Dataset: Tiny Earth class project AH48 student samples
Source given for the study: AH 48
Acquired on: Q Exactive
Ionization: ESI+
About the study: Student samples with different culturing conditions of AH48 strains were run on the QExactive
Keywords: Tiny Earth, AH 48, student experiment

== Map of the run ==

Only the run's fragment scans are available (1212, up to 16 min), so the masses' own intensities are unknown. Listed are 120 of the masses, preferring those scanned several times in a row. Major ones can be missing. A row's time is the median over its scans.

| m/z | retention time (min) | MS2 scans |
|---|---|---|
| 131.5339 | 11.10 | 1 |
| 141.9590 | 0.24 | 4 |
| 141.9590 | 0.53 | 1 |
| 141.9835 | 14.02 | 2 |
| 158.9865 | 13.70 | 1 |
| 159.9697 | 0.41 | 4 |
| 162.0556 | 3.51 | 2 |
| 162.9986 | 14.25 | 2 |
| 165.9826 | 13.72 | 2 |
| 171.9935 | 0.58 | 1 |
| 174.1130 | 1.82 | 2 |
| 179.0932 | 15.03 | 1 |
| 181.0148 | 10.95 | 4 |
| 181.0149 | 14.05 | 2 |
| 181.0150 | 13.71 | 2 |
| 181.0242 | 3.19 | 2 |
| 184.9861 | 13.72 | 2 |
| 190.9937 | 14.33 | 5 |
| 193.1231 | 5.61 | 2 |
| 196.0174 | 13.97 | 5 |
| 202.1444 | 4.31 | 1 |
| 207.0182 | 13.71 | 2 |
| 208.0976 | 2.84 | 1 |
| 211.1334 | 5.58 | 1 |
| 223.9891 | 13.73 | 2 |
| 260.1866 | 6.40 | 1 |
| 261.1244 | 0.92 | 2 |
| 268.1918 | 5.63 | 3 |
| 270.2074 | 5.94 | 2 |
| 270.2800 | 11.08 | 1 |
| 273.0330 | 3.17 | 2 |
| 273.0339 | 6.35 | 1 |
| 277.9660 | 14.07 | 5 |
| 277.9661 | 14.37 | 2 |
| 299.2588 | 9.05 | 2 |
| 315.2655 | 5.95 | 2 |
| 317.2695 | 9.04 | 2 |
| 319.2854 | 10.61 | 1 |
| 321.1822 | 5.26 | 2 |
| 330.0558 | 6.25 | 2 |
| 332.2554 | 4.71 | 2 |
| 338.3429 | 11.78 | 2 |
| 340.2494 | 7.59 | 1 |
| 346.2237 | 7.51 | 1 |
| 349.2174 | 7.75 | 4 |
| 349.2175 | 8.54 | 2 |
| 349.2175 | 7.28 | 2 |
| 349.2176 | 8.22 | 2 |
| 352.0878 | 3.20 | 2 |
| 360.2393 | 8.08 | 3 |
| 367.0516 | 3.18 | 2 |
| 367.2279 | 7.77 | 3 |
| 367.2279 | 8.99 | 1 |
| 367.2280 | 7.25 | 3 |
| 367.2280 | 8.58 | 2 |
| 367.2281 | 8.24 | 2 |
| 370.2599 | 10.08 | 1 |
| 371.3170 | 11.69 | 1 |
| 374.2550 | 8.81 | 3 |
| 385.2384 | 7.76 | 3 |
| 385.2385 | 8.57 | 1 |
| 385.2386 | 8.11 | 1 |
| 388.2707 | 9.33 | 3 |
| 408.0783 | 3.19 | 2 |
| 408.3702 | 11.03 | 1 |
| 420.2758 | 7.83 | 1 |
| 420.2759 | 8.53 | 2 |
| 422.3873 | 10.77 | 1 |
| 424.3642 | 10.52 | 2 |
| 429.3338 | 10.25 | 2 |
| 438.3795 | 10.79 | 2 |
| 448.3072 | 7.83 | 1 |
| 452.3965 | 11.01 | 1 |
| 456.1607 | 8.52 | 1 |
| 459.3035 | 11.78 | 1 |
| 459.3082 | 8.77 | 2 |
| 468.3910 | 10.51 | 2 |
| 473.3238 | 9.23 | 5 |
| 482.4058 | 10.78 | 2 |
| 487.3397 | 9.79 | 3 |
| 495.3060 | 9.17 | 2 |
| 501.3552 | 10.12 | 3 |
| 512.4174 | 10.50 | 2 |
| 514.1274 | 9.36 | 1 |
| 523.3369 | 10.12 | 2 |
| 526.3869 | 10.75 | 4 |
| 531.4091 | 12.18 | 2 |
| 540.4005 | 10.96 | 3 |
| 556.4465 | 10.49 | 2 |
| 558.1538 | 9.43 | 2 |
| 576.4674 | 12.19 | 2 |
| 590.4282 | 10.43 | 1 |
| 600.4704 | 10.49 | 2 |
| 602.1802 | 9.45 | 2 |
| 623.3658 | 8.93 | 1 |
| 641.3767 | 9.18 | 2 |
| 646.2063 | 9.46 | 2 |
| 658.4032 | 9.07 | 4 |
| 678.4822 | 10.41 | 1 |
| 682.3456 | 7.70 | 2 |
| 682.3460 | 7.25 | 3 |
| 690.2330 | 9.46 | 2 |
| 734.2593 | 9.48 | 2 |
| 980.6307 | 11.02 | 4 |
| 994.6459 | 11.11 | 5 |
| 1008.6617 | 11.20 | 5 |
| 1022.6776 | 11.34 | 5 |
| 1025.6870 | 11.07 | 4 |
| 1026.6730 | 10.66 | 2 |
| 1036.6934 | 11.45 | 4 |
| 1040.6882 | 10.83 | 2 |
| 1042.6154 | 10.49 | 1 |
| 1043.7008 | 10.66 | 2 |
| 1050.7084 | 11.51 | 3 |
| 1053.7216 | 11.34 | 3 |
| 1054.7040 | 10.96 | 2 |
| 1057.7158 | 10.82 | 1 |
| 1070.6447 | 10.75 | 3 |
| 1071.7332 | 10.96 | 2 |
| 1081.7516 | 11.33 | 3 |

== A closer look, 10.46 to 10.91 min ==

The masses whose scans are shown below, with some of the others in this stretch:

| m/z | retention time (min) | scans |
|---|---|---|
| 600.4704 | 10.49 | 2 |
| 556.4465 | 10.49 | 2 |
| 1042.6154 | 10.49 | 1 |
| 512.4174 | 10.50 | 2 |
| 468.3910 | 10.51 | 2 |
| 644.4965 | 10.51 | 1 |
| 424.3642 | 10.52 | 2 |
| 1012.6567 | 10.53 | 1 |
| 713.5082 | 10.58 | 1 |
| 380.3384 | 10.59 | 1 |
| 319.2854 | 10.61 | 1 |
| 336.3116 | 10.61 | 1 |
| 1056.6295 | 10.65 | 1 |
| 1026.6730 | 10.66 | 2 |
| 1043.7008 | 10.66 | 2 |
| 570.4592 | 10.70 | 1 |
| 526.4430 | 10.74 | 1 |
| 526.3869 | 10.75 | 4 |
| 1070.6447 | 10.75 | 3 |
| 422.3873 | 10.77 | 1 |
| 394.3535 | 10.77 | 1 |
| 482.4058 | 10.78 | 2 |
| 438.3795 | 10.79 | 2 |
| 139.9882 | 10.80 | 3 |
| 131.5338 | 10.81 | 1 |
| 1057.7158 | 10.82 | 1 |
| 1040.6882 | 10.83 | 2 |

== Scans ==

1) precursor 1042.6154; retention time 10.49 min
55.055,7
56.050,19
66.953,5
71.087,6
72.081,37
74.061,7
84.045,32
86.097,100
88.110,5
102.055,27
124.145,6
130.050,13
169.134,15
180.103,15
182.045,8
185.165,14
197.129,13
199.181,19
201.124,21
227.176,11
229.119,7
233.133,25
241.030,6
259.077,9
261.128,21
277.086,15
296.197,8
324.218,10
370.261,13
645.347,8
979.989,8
Unknown.

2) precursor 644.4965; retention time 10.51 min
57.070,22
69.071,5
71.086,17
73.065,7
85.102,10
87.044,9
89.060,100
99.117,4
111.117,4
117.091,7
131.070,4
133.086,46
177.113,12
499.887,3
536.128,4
[M+NH4]+ of C32H66O11; a weak lead is CCCCCCCCCCCCOCCOCCOCCOCCOCCOCCOCCOCCOCCOCCO or something close to it. (p = 0.54). Likely class: Organooxygen compounds.
Peak formulas, by exact mass:
177.113: C8H17O4+
133.086: C6H13O3+
131.070: C6H11O3+
117.091: C6H13O2+
89.060: C4H9O2+
87.044: C4H7O2+
85.102: C6H13+
73.065: C4H9O+
71.086: C5H11+
69.071: C5H9+
57.070: C4H9+

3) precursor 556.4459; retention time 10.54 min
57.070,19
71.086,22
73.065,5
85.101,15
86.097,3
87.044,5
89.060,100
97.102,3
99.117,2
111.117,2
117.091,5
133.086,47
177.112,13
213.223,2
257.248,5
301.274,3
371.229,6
Likely Octaethylene glycol monododecyl ether, CCCCCCCCCCCCOCCOCCOCCOCCOCCOCCOCCOCCO or a close isomer (C28H58O9, [M+NH4]+). (p = 0.74).
Peak formulas, by exact mass:
371.229: C16H35O9+
257.248: C16H33O2+
177.112: C8H17O4+
133.086: C6H13O3+
117.091: C6H13O2+
89.060: C4H9O2+
87.044: C4H7O2+
85.101: C6H13+
73.065: C4H9O+
71.086: C5H11+
57.070: C4H9+

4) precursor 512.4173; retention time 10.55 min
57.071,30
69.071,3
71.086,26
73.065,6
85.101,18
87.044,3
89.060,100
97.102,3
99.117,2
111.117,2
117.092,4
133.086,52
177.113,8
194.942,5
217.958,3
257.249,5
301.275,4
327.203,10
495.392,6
[M+NH4]+ of C26H54O8; a weak lead is Dodecylheptaglycol, CCCCCCCCCCCCOCCOCCOCCOCCOCCOCCOCCO or something close to it. (p = 0.53). Likely class: Organooxygen compounds.
Peak formulas, by exact mass:
327.203: C14H31O8+
257.249: C16H33O2+
177.113: C8H17O4+
133.086: C6H13O3+
117.092: C6H13O2+
89.060: C4H9O2+
85.101: C6H13+
73.065: C4H9O+
71.086: C5H11+
57.071: C4H9+

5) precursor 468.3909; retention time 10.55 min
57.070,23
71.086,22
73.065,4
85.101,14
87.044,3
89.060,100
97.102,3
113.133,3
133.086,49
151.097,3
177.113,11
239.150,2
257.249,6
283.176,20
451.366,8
[M+NH4]+ of C24H50O7; a weak lead is Hexaethylene glycol monododecyl ether, CCCCCCCCCCCCOCCOCCOCCOCCOCCOCCO or something close to it. (p = 0.57). Likely class: Organooxygen compounds.
Peak formulas, by exact mass:
283.176: C12H27O7+
257.249: C16H33O2+
85.101: C6H13+
71.086: C5H11+
57.070: C4H9+

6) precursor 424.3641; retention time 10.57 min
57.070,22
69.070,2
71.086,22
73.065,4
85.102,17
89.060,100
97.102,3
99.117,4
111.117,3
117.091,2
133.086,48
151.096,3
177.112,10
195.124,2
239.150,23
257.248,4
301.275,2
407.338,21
Likely Laureth-5, CCCCCCCCCCCCOCCOCCOCCOCCOCCO or a close isomer (C22H46O6, [M+NH4]+). (p = 0.80).
Peak formulas, by exact mass:
407.338: C22H47O6+ (loss of NH3)
239.150: C10H23O6+
85.102: C6H13+
73.065: C4H9O+
71.086: C5H11+
57.070: C4H9+

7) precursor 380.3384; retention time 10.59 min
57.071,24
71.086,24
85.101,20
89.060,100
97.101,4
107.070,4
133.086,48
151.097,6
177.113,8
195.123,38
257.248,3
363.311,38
Likely 3,6,9,12-Tetraoxatetracosan-1-ol, CCCCCCCCCCCCOCCOCCOCCOCCO or a close isomer (C20H42O5, [M+NH4]+). (p = 0.80).
Peak formulas, by exact mass:
363.311: C20H43O5+ (loss of NH3)
195.123: C8H19O5+
151.097: C6H15O4+
107.070: C4H11O3+
97.101: C7H13+
85.101: C6H13+
71.086: C5H11+
57.071: C4H9+

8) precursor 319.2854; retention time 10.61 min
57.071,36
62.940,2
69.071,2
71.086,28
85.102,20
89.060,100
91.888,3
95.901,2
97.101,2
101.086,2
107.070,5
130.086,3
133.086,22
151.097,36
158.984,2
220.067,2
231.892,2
Putatively Triethylene Glycol Monododecyl Ether (C18H38O4, [M+H]+): CCCCCCCCCCCCOCCOCCOCCO Branching and double-bond position are not determined by this spectrum.
Peak formulas, by exact mass:
151.097: C6H15O4+
107.070: C4H11O3+
97.101: C7H13+
85.102: C6H13+
71.086: C5H11+
57.071: C4H9+

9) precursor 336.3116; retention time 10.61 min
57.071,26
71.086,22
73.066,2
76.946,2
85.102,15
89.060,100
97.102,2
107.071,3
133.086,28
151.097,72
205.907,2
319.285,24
Elutes with scan 8, and together they fit one molecule, C18H38O4, as [M+H]+ there and [M+NH4]+ here. Likely Triethylene Glycol Monododecyl Ether, CCCCCCCCCCCCOCCOCCOCCO or a close isomer (C18H38O4, [M+NH4]+). (p = 0.71). Likely class: Organooxygen compounds.
Peak formulas, by exact mass:
319.285: C18H39O4+ (loss of NH3)
151.097: C6H15O4+
85.102: C6H13+
71.086: C5H11+
57.071: C4H9+

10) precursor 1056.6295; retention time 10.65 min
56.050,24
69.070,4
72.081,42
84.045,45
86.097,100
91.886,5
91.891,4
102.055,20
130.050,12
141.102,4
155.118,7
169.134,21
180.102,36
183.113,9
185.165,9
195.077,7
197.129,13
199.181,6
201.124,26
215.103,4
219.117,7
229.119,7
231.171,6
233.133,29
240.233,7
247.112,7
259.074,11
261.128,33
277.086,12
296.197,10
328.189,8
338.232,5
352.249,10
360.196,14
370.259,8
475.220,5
Unassigned.

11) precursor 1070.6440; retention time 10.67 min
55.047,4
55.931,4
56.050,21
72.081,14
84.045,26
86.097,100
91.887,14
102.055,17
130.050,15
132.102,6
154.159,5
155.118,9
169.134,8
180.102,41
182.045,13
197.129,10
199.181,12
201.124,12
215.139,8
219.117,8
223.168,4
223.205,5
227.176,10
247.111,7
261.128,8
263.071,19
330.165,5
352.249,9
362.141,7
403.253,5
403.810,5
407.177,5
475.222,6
Best ion formula, uncertain: C52H92N7O14S+. (p = 0.68).
Peak formulas, by exact mass:
330.165: C18H24N3OS+
247.111: C10H19N2O3S+
227.176: C12H23N2O2+
223.168: C10H19N6+
215.139: C10H19N2O3+
201.124: C9H17N2O3+
199.181: C11H23N2O+
197.129: C10H17N2O2+
180.102: C10H14NO2+
169.134: C9H17N2O+
155.118: C8H15N2O+
154.159: C10H20N+
132.102: C6H14NO2+
130.050: C5H8NO3+
102.055: C4H8NO2+
86.097: C5H12N+
84.045: C4H6NO+
72.081: C4H10N+
56.050: C3H6N+

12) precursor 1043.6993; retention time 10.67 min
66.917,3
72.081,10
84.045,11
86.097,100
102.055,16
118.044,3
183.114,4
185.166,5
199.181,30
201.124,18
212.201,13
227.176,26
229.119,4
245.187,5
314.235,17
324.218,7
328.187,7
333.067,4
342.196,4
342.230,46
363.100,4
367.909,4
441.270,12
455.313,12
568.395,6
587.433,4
Ion C51H95N8O14+, likely [M+NH4]+ of C51H91N7O14; structure open. (p = 0.85).
Peak formulas, by exact mass:
441.270: C20H41O10+
342.230: C19H28N5O+
328.187: C15H26N3O5+
314.235: C18H28N5+
245.187: C12H25N2O3+
229.119: C10H17N2O4+
227.176: C12H23N2O2+
212.201: C13H26NO+
201.124: C9H17N2O3+
199.181: C11H23N2O+
185.166: C10H21N2O+
102.055: C4H8NO2+
86.097: C5H12N+
84.045: C4H6NO+
72.081: C4H10N+
Structure candidates for C51H91N7O14 [M+NH4]+, most likely first:
CC(C)CCCCCCCC(O)CC(=O)NC(CCC(=O)O)C(=O)NC(CC(C)C)C(=O)NC(CC(C)C)C(=O)NC(C(=O)NC(CC(=O)O)C(=O)NC(CC(C)C)C(=O)NC(CC(C)C)C(=O)O)C(C)C 0.48
none of these 0.52

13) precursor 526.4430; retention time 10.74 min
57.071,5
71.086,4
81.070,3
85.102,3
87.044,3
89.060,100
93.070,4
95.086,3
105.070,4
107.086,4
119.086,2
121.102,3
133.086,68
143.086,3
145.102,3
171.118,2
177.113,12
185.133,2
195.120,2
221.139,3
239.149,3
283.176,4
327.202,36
Not annotated.

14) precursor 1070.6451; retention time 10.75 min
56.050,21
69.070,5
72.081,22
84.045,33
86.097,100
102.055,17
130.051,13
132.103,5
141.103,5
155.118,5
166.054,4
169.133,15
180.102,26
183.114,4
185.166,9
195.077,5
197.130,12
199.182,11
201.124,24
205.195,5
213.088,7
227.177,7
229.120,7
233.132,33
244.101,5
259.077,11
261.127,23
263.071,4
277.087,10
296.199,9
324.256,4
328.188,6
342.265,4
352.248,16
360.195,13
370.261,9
Best ion formula, uncertain: C52H92N7O14S+. (p = 0.58).
Peak formulas, by exact mass:
352.248: C20H34NO4+
342.265: C19H36NO4+
229.120: C11H13N6+
205.195: C15H25+
201.124: C9H17N2O3+
199.182: C11H23N2O+
197.130: C10H17N2O2+
195.077: C9H11N2O3+
185.166: C10H21N2O+
183.114: C9H15N2O2+
180.102: C10H14NO2+
169.133: C9H17N2O+
166.054: C5H12NO3S+
155.118: C8H15N2O+
141.103: C7H13N2O+
132.103: C6H14NO2+
130.051: C5H8NO3+
102.055: C4H8NO2+
86.097: C5H12N+
84.045: C4H6NO+
72.081: C4H10N+
69.070: C5H9+
56.050: C3H6N+

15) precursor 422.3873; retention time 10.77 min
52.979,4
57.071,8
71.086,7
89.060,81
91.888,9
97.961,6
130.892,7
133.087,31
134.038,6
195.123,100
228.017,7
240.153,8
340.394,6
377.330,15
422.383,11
Ion C23H52NO5+, likely [M+NH4]+ of C23H48O5; structure open. (p = 0.89).
Peak formulas, by exact mass:
422.383: C23H52NO5+ precursor
195.123: C8H19O5+
71.086: C5H11+
57.071: C4H9+
Structure candidates for C23H48O5 [M+NH4]+, most likely first:
2-[2-[2-(2-pentadecoxyethoxy)ethoxy]ethoxy]ethanol, CCCCCCCCCCCCCCCOCCOCCOCCOCCO 0.48
none of these 0.52

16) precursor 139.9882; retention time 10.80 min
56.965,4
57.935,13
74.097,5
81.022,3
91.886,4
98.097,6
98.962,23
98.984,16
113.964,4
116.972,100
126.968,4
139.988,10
Reads as inorganic or metal-containing ion. (p = 0.80)

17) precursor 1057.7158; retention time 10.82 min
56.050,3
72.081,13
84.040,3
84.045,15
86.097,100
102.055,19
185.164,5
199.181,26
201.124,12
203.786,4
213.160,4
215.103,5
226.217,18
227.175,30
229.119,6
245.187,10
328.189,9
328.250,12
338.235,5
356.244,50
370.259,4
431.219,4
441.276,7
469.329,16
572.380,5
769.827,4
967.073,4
Ion C52H97N8O14+, likely [M+NH4]+ of C52H93N7O14; structure open. (p = 0.90).
Peak formulas, by exact mass:
441.276: C26H37N2O4+
356.244: C19H34NO5+
338.235: C20H28N5+
245.187: C12H25N2O3+
229.119: C10H17N2O4+
227.175: C12H23N2O2+
226.217: C14H28NO+
215.103: C9H15N2O4+
213.160: C11H21N2O2+
201.124: C9H17N2O3+
199.181: C11H23N2O+
185.164: C10H21N2O+
102.055: C4H8NO2+
86.097: C5H12N+
84.045: C4H6NO+
72.081: C4H10N+
Structure candidates for C52H93N7O14 [M+NH4]+, most likely first:
CC(C)CCCCCCCCC(O)CC(=O)NC(CCC(=O)O)C(=O)NC(CC(C)C)C(=O)NC(CC(C)C)C(=O)NC(C(=O)NC(CC(=O)O)C(=O)NC(CC(C)C)C(=O)NC(CC(C)C)C(=O)O)C(C)C 0.10
CCCCCCCCCCCC(O)CC(=O)NC(CCC(=O)O)C(=O)NC(CC(C)C)C(=O)NC(CC(C)C)C(=O)NC(C(=O)NC(CC(=O)O)C(=O)NC(CC(C)C)C(=O)NC(CC(C)C)C(=O)O)C(C)C 0.06
Gageostatin A, CCC(C)CCCCCCCC(O)CC(=O)NC(CCC(=O)O)C(=O)NC(CC(C)C)C(=O)NC(CC(C)C)C(=O)NC(C(=O)NC(CC(=O)O)C(=O)NC(CC(C)C)C(=O)NC(CC(C)C)C(=O)O)C(C)C 0.04
none of these 0.80

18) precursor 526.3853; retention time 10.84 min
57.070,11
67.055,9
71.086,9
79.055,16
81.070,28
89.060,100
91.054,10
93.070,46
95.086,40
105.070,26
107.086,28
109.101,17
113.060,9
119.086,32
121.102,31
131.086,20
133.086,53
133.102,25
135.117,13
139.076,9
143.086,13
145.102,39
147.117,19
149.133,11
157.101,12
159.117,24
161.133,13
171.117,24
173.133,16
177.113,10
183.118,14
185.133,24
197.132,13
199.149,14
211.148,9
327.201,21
Unassigned.

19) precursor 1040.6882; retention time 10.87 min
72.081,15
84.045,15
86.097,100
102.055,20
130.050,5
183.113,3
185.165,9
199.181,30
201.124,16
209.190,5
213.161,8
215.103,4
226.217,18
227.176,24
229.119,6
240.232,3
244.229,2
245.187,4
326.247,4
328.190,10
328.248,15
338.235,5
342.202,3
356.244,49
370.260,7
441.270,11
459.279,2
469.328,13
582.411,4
Appears at about the same time as scan 17, and the two masses fit one molecule, C52H93N7O14, as [M+NH4]+ there and [M+H]+ here. So this ion is probably C52H94N7O14+.
Peak formulas, by exact mass:
469.328: C25H45N2O6+
441.270: C20H41O10+
370.260: C20H36NO5+
356.244: C19H34NO5+
338.235: C20H28N5+
328.248: C18H34NO4+
328.190: C16H22N7O+
245.187: C12H25N2O3+
229.119: C10H17N2O4+
227.176: C12H23N2O2+
226.217: C14H28NO+
213.161: C11H21N2O2+
209.190: C14H25O+
201.124: C9H17N2O3+
199.181: C11H23N2O+
185.165: C10H21N2O+
130.050: C5H8NO3+
102.055: C4H8NO2+
86.097: C5H12N+
84.045: C4H6NO+
72.081: C4H10N+
Structure candidates for C52H93N7O14 [M+H]+, most likely first:
CC(C)CCCCCCCCC(O)CC(=O)NC(CCC(=O)O)C(=O)NC(CC(C)C)C(=O)NC(CC(C)C)C(=O)NC(C(=O)NC(CC(=O)O)C(=O)NC(CC(C)C)C(=O)NC(CC(C)C)C(=O)O)C(C)C 0.14
Gageostatin A, CCC(C)CCCCCCCC(O)CC(=O)NC(CCC(=O)O)C(=O)NC(CC(C)C)C(=O)NC(CC(C)C)C(=O)NC(C(=O)NC(CC(=O)O)C(=O)NC(CC(C)C)C(=O)NC(CC(C)C)C(=O)O)C(C)C 0.08
CCCCCCCCCCCC(O)CC(=O)NC(CCC(=O)O)C(=O)NC(CC(C)C)C(=O)NC(CC(C)C)C(=O)NC(C(=O)NC(CC(=O)O)C(=O)NC(CC(C)C)C(=O)NC(CC(C)C)C(=O)O)C(C)C 0.07
none of these 0.71

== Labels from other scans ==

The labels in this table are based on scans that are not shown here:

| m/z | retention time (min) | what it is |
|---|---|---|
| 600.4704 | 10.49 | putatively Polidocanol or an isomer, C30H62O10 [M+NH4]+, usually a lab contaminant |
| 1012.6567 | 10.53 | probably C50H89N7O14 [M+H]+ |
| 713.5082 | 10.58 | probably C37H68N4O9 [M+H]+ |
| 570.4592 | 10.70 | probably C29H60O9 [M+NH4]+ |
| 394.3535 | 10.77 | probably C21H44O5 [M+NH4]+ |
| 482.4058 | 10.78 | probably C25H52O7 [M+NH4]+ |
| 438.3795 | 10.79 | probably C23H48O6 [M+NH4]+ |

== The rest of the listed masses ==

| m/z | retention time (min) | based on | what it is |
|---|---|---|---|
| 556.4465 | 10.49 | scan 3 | likely Octaethylene glycol monododecyl ether or an isomer, C28H58O9 [M+NH4]+, usually a lab contaminant |
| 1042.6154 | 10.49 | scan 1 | unlabelled |
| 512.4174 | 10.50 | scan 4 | tentatively Dodecylheptaglycol or an isomer, C26H54O8 [M+NH4]+, usually a lab contaminant |
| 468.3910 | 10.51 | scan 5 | tentatively Hexaethylene glycol monododecyl ether or an isomer, C24H50O7 [M+NH4]+, usually a lab contaminant |
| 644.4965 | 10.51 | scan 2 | tentatively CCCCCCCCCCCCOCCOCCOCCOCCOCCOCCOCCOCCOCCOCCO or an isomer, C32H66O11 [M+NH4]+, usually a lab contaminant |
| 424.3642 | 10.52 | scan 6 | likely Laureth-5 or an isomer, C22H46O6 [M+NH4]+, usually a lab contaminant |
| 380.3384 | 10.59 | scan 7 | likely 3,6,9,12-Tetraoxatetracosan-1-ol or an isomer, C20H42O5 [M+NH4]+, usually a lab contaminant |
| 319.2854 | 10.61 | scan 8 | putatively Triethylene Glycol Monododecyl Ether or an isomer, C18H38O4 [M+H]+, usually a lab contaminant |
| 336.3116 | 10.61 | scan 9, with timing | probably [M+NH4]+ of the molecule that gives 319.2854 (putatively Triethylene Glycol Monododecyl Ether or an isomer), usually a lab contaminant |
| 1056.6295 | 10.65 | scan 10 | unlabelled |
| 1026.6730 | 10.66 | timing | probably [M+H]+ of the molecule that gives 1043.7008 (C51H91N7O14) |
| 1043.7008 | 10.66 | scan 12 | probably C51H91N7O14 [M+NH4]+ |
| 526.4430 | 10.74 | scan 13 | unlabelled |
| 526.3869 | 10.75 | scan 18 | unlabelled |
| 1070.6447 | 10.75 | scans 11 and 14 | tentatively C52H92N7O14S+ |
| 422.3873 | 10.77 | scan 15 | probably C23H48O5 [M+NH4]+ |
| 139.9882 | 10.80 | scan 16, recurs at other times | probably an inorganic or metal-containing ion (perhaps background, or a peak's tail) |
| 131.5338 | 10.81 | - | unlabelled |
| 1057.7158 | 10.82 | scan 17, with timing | probably [M+NH4]+ of the molecule that gives 1040.6882 (C52H93N7O14) |
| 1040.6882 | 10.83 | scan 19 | probably C52H93N7O14 [M+H]+ |

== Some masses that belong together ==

- At 10.61 min, 2 masses probably come from one molecule, putatively Triethylene Glycol Monododecyl Ether or an isomer (C18H38O4), usually a lab contaminant: 319.2854 [M+H]+ and 336.3116 [M+NH4]+.
- At 10.66 min, 2 masses probably come from one molecule, C51H91N7O14: 1043.7008 [M+NH4]+ and 1026.6730 [M+H]+.
- At 10.83 min, 2 masses probably come from one molecule, C52H93N7O14: 1040.6882 [M+H]+ and 1057.7158 [M+NH4]+.